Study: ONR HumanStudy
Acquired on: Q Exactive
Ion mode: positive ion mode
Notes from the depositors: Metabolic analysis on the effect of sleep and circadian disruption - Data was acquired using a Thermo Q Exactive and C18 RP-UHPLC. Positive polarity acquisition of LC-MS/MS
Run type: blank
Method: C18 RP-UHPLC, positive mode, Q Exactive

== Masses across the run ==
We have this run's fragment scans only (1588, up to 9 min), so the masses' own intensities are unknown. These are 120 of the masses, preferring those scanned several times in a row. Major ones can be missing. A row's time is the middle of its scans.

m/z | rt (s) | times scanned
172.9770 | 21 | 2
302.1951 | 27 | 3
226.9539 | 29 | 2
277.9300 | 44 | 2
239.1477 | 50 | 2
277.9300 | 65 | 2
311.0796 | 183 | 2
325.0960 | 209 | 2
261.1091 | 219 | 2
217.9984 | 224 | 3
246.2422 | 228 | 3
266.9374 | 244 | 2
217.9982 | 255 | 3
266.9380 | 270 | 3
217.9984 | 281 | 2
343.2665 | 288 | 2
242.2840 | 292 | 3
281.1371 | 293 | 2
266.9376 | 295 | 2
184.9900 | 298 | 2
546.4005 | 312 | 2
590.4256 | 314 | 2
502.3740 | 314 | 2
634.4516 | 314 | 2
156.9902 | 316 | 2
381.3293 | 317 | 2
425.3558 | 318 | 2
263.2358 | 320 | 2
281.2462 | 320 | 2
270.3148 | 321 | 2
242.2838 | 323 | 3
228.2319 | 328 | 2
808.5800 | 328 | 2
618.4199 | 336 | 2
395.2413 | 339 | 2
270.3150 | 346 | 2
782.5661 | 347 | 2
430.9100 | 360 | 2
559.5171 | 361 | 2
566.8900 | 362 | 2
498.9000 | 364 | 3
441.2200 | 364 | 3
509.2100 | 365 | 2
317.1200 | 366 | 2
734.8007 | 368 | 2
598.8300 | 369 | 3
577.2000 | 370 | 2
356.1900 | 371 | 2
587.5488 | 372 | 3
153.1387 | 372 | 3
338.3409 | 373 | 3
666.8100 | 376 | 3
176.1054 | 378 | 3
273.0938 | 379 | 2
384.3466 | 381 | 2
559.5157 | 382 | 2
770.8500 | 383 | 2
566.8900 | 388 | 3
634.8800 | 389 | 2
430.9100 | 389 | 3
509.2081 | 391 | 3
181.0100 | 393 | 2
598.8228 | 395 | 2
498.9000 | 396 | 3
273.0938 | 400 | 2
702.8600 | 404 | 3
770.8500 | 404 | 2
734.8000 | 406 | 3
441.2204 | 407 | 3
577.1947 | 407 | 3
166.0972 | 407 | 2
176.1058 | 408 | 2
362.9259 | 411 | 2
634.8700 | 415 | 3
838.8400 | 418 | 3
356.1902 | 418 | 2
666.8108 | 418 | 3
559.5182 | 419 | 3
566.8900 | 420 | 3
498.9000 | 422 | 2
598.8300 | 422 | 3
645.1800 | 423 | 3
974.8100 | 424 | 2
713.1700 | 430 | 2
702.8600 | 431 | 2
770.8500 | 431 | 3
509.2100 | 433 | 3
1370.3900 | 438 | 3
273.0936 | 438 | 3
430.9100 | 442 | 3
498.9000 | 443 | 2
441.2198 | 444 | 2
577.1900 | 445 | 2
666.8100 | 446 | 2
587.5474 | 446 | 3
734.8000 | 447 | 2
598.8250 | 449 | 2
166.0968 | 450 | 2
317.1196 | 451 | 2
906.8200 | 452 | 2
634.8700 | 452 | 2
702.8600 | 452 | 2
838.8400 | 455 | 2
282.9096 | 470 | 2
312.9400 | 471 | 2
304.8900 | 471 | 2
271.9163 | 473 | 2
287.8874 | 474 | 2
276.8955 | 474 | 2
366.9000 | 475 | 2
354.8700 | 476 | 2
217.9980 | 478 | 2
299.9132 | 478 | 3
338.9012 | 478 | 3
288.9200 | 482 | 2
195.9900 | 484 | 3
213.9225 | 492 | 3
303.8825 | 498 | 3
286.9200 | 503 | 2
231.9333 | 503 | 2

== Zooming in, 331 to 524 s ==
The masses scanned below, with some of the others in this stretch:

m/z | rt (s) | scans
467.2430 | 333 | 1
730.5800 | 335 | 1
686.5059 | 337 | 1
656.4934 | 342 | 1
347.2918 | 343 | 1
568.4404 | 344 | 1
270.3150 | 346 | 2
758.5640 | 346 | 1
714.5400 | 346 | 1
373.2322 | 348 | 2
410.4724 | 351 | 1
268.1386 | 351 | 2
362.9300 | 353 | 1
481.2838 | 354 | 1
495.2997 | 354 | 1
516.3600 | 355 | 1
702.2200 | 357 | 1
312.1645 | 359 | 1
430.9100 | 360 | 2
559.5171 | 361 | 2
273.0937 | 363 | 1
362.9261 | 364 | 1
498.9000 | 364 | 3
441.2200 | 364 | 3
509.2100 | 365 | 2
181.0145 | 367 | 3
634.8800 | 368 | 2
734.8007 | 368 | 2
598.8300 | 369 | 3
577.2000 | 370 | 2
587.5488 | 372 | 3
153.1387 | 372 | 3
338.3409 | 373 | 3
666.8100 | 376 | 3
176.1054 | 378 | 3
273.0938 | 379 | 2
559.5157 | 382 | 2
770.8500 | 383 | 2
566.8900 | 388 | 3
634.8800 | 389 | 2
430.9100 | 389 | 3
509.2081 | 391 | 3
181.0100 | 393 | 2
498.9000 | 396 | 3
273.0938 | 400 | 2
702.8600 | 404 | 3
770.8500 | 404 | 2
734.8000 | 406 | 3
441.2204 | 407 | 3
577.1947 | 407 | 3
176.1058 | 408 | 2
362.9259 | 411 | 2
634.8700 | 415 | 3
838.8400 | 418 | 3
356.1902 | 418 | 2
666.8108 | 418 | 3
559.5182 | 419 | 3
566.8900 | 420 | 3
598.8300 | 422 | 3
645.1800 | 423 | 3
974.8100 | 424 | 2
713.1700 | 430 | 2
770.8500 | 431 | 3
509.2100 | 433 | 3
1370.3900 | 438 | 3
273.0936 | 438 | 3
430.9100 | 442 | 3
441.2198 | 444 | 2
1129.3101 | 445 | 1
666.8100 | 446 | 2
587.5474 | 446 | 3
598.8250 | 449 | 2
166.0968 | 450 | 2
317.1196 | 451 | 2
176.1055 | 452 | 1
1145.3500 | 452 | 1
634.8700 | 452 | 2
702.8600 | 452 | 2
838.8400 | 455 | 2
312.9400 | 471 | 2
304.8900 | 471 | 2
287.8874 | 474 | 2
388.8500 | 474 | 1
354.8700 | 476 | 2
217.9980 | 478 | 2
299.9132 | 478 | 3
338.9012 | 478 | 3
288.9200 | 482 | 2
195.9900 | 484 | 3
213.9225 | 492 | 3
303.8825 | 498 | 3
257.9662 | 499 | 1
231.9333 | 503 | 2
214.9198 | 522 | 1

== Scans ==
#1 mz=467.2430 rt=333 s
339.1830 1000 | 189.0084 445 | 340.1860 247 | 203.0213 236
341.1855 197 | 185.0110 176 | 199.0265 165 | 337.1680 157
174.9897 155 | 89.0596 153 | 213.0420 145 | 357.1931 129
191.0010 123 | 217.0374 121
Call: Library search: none. Formula: undetermined.

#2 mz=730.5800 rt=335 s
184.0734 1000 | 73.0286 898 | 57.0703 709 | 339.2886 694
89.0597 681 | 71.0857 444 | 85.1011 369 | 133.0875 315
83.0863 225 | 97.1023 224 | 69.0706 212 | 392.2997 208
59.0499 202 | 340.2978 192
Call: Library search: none. Formula: undetermined.

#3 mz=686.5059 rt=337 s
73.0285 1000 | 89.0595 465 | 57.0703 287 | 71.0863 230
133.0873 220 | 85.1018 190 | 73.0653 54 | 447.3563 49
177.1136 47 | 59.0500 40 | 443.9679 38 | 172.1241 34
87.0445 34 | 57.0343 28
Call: The ion is C34H72NO12+. Estimated probability 0.99. Class: Carboxylic acids and derivatives.
Peaks:
89.0595 = C4H9O2+
85.1018 = C6H13+
73.0653 = C4H9O+
73.0285 = C3H5O2+
71.0863 = C5H11+
59.0500 = C3H7O+
57.0703 = C4H9+

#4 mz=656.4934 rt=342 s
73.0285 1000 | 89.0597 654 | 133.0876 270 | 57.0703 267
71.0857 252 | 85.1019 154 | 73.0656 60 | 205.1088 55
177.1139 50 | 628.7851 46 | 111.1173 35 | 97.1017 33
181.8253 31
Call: The ion is C33H70NO11+. Estimated probability 0.97.
Peaks:
89.0597 = C4H9O2+
85.1019 = C6H13+
73.0656 = C4H9O+
73.0285 = C3H5O2+
71.0857 = C5H11+
57.0703 = C4H9+

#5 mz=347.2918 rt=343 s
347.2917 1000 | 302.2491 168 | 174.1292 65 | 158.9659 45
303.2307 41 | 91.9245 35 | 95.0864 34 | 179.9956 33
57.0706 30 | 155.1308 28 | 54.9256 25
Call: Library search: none. Formula: undetermined.

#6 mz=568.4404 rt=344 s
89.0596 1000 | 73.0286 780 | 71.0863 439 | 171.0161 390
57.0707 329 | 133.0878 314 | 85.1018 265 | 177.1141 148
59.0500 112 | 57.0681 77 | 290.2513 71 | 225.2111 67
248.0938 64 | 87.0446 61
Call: The ion is C29H62NO9+. Estimated probability 0.99.
Peaks:
89.0596 = C4H9O2+
87.0446 = C4H7O2+
85.1018 = C6H13+
73.0286 = C3H5O2+
71.0863 = C5H11+
59.0500 = C3H7O+
57.0707 = C4H9+

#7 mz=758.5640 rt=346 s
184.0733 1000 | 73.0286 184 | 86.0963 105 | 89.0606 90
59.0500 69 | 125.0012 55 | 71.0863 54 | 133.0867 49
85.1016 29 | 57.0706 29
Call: Ion C42H81NO8P+, likely [M+H]+ of C42H80NO8P; structure open. Estimated probability 0.94.
Peaks:
184.0733 = C5H15NO4P+
86.0963 = C5H12N+
73.0286 = C3H5O2+
71.0863 = C5H11+
59.0500 = C3H7O+

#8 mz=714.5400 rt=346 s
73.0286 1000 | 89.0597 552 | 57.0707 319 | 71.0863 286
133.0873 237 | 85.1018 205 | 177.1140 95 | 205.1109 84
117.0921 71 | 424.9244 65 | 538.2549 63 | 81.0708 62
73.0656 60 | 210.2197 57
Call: The ion is C36H76NO12+. Estimated probability 0.98.
Peaks:
117.0921 = C6H13O2+
89.0597 = C4H9O2+
85.1018 = C6H13+
81.0708 = C6H9+
73.0656 = C4H9O+
73.0286 = C3H5O2+
71.0863 = C5H11+
57.0707 = C4H9+

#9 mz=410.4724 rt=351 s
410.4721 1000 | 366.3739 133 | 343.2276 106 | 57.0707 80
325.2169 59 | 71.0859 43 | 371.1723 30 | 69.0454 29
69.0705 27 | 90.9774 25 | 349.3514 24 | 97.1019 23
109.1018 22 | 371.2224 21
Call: Ion formula probably C28H60N+.

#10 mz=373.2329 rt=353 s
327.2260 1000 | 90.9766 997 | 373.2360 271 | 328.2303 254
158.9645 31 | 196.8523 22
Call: Ion formula probably C21H34NaO4+. Possibly formed in the source.

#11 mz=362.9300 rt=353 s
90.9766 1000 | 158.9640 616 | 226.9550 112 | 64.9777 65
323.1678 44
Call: Likely salt cluster ion. Estimated probability 0.97.

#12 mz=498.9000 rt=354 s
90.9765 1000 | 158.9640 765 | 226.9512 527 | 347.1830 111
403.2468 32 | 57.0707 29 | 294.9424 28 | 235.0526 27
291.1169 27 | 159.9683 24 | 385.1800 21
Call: Likely salt cluster ion. Estimated probability 0.96.

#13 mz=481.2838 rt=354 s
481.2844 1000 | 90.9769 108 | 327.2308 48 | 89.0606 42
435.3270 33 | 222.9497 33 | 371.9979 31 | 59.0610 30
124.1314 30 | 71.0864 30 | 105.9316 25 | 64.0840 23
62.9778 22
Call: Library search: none. Formula: undetermined.

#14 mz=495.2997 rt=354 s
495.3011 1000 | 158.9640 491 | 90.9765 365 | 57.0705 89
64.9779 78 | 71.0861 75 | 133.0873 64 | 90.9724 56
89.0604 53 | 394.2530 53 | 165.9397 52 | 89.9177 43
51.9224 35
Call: The ion is C29H45NaO3P+. This ion alone may not settle the call.

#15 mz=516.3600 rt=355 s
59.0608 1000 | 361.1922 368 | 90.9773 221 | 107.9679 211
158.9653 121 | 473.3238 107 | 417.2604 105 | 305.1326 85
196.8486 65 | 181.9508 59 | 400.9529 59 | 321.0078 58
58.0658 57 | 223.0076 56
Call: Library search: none. Formula: undetermined.

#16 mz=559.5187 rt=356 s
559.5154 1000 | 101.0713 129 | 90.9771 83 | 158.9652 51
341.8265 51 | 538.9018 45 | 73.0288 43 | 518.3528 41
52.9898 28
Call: The ion is C34H68N2NaO2+. This ion alone may not settle the call.

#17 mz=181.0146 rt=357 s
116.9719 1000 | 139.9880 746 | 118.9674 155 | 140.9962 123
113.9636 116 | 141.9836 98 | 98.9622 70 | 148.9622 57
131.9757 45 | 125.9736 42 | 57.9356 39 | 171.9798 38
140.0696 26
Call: Likely inorganic or metal-containing ion. Estimated probability 0.80.

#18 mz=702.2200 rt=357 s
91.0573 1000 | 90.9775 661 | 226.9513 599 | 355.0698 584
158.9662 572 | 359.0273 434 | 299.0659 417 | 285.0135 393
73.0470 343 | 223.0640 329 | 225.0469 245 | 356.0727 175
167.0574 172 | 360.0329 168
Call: Likely siloxane background ion. This scan alone may not settle the call. Estimated probability 0.93.

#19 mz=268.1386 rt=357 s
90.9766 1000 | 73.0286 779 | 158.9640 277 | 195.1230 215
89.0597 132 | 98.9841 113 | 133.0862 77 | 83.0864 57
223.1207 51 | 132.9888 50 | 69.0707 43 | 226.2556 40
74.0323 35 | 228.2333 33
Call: Ion formula probably C10H22NO7+. This scan alone may not settle the call. Much of the strong signal is not assigned to this ion.

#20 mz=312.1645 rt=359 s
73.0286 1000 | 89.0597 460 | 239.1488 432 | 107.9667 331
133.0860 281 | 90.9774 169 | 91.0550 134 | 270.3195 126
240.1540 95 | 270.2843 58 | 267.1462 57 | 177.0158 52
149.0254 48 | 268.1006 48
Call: Ion C12H26NO8+, likely [M+NH4]+ of C12H22O8; structure open. Estimated probability 0.80.
Peaks:
268.1006 = C9H18NO8+ loss of C3H8
239.1488 = C10H23O6+ loss of C2H3NO2
133.0860 = C6H13O3+
91.0550 = C7H7+
89.0597 = C4H9O2+
73.0286 = C3H5O2+
Candidates for C12H22O8 [M+NH4]+, with the chance of each:
O=COCCOCCOCCOCCOCCOC=O (in silico): 0.16
O=C(O)CCOCCOCCOCCOCCC(=O)O: 0.05
other: 0.79

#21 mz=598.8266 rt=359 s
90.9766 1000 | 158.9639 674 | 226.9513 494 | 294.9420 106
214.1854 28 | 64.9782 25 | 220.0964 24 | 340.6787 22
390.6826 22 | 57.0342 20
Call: Likely inorganic or metal-containing ion. Estimated probability 0.80.

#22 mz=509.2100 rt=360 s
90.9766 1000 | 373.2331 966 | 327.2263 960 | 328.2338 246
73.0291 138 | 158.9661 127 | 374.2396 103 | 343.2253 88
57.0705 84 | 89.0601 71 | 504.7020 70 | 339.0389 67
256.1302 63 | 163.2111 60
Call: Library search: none. Formula: undetermined.

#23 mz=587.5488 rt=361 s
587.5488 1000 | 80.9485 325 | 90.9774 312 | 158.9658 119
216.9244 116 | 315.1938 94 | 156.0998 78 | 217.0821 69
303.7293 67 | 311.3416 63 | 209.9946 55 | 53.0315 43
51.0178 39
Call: Likely inorganic or metal-containing ion. This scan alone may not settle the call. Estimated probability 0.78.

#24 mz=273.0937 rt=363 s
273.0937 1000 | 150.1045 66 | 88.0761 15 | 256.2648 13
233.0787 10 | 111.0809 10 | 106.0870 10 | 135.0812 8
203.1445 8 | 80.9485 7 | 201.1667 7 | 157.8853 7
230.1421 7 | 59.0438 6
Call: Ion formula probably C10H18NaO7+. This ion alone may not settle the call. Estimated probability 0.74.
Peaks:
273.0937 = C10H18NaO7+ (precursor)
135.0812 = C9H11O+
111.0809 = C7H11O+

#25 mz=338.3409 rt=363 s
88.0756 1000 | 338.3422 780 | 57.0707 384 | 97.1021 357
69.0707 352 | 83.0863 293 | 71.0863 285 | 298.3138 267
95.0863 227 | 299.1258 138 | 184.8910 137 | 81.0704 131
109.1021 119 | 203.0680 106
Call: Ion C22H44NO+, likely [M+H]+ of C22H43NO; structure open. Estimated probability 1.00.
Peaks:
338.3422 = C22H44NO+ (precursor)
109.1021 = C8H13+
97.1021 = C7H13+
95.0863 = C7H11+
88.0756 = C4H10NO+
83.0863 = C6H11+
81.0704 = C6H9+
71.0863 = C5H11+
69.0707 = C5H9+
57.0707 = C4H9+

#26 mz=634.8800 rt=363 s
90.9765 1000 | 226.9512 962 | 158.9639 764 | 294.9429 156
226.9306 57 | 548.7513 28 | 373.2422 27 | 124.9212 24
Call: Likely salt cluster ion. Estimated probability 0.80.

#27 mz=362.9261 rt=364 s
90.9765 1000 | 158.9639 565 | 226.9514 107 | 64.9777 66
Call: Likely salt cluster ion. Estimated probability 0.97.

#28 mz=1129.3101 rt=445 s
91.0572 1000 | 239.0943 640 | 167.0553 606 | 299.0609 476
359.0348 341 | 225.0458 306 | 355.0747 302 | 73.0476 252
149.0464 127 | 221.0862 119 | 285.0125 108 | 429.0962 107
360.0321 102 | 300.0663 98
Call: Likely siloxane background ion. Estimated probability 0.95.

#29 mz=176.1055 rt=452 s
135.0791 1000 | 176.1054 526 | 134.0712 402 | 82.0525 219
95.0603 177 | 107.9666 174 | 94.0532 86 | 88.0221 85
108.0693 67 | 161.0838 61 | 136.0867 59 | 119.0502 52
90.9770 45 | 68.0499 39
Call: The ion is C9H15NNaO+. This ion alone may not settle the call. Estimated probability 0.91.

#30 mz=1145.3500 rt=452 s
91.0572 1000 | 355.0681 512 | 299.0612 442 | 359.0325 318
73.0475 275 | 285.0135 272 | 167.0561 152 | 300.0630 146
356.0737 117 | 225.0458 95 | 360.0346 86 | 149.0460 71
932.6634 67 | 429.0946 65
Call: Likely siloxane background ion. Estimated probability 0.95.

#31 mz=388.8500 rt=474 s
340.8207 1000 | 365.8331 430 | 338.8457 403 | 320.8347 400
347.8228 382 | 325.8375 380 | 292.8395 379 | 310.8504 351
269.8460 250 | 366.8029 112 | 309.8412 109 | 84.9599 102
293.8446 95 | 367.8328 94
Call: Likely inorganic or metal-containing ion. Estimated probability 0.80.

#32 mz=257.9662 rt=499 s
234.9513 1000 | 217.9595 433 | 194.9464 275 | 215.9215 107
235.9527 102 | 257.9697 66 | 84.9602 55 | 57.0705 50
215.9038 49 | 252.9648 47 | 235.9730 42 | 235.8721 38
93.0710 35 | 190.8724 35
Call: Likely inorganic or metal-containing ion. Estimated probability 0.80.

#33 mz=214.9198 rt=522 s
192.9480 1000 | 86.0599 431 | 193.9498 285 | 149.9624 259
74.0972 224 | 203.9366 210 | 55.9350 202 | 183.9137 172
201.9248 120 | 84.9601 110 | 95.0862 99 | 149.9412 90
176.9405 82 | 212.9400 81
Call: Likely inorganic or metal-containing ion. Estimated probability 0.80.

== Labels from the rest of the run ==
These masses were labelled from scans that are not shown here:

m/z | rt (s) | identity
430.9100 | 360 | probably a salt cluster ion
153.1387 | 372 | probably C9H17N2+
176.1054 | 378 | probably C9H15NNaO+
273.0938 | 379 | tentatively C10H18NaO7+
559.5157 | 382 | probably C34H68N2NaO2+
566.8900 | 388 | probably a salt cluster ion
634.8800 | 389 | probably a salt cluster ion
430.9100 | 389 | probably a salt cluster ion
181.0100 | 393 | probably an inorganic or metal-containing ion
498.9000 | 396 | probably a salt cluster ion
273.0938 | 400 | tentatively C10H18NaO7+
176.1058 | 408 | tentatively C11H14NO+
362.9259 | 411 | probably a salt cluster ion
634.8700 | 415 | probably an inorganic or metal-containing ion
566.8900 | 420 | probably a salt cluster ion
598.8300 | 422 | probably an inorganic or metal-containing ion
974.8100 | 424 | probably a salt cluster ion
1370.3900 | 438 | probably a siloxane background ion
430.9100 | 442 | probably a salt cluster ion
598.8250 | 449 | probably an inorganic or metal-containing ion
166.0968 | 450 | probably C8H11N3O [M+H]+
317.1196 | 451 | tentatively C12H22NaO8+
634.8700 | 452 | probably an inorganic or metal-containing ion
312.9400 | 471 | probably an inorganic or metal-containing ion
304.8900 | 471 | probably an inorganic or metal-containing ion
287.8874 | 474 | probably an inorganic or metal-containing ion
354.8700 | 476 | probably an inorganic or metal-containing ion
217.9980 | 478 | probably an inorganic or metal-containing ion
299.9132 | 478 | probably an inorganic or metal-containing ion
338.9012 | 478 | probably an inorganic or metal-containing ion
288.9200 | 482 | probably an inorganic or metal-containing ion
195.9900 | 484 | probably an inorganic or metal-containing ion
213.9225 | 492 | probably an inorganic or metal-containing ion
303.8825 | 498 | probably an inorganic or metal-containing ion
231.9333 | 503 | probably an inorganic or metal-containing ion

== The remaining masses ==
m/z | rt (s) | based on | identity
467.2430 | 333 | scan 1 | no label
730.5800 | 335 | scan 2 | no label
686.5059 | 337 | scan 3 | C34H72NO12+
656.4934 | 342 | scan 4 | C33H70NO11+
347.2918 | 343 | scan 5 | no label
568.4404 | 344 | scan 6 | C29H62NO9+
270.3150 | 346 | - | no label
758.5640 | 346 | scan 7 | probably C42H80NO8P [M+H]+
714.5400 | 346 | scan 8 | C36H76NO12+
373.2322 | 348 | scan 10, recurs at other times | tentatively C21H34NaO4+ (perhaps background, or a peak's tail)
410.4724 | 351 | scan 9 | tentatively C28H60N+
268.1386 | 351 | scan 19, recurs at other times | tentatively C10H22NO7+ (the spectrum may be mixed) (perhaps background, or a peak's tail)
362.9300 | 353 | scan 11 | probably a salt cluster ion
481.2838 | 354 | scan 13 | no label
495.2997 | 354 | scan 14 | probably C29H45NaO3P+
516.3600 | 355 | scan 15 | no label
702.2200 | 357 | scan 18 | probably a siloxane background ion
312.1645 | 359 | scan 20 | probably C12H22O8 [M+NH4]+
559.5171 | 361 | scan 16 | probably C34H68N2NaO2+
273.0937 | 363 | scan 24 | tentatively C10H18NaO7+
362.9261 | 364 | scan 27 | probably a salt cluster ion
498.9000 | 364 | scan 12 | probably a salt cluster ion
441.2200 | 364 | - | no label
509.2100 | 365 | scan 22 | no label
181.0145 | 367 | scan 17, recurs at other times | probably an inorganic or metal-containing ion (perhaps background, or a peak's tail)
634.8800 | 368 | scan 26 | probably a salt cluster ion
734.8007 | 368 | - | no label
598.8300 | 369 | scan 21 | probably an inorganic or metal-containing ion
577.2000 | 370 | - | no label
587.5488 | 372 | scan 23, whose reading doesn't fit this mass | no label
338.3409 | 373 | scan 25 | probably C22H43NO [M+H]+
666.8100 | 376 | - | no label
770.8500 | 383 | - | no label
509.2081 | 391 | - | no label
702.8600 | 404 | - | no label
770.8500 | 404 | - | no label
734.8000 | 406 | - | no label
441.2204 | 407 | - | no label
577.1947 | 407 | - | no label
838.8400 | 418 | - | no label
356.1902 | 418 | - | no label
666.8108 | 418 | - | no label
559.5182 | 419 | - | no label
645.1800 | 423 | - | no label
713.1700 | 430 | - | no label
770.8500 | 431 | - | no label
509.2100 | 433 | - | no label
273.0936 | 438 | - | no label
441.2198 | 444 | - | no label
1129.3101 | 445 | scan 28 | probably a siloxane background ion
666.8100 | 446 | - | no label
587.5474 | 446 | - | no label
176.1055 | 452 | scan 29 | probably C9H15NNaO+
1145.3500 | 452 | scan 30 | probably a siloxane background ion
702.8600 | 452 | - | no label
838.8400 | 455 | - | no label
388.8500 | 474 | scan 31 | probably an inorganic or metal-containing ion
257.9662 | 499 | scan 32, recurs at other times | probably an inorganic or metal-containing ion (perhaps background, or a peak's tail)
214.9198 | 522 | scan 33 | probably an inorganic or metal-containing ion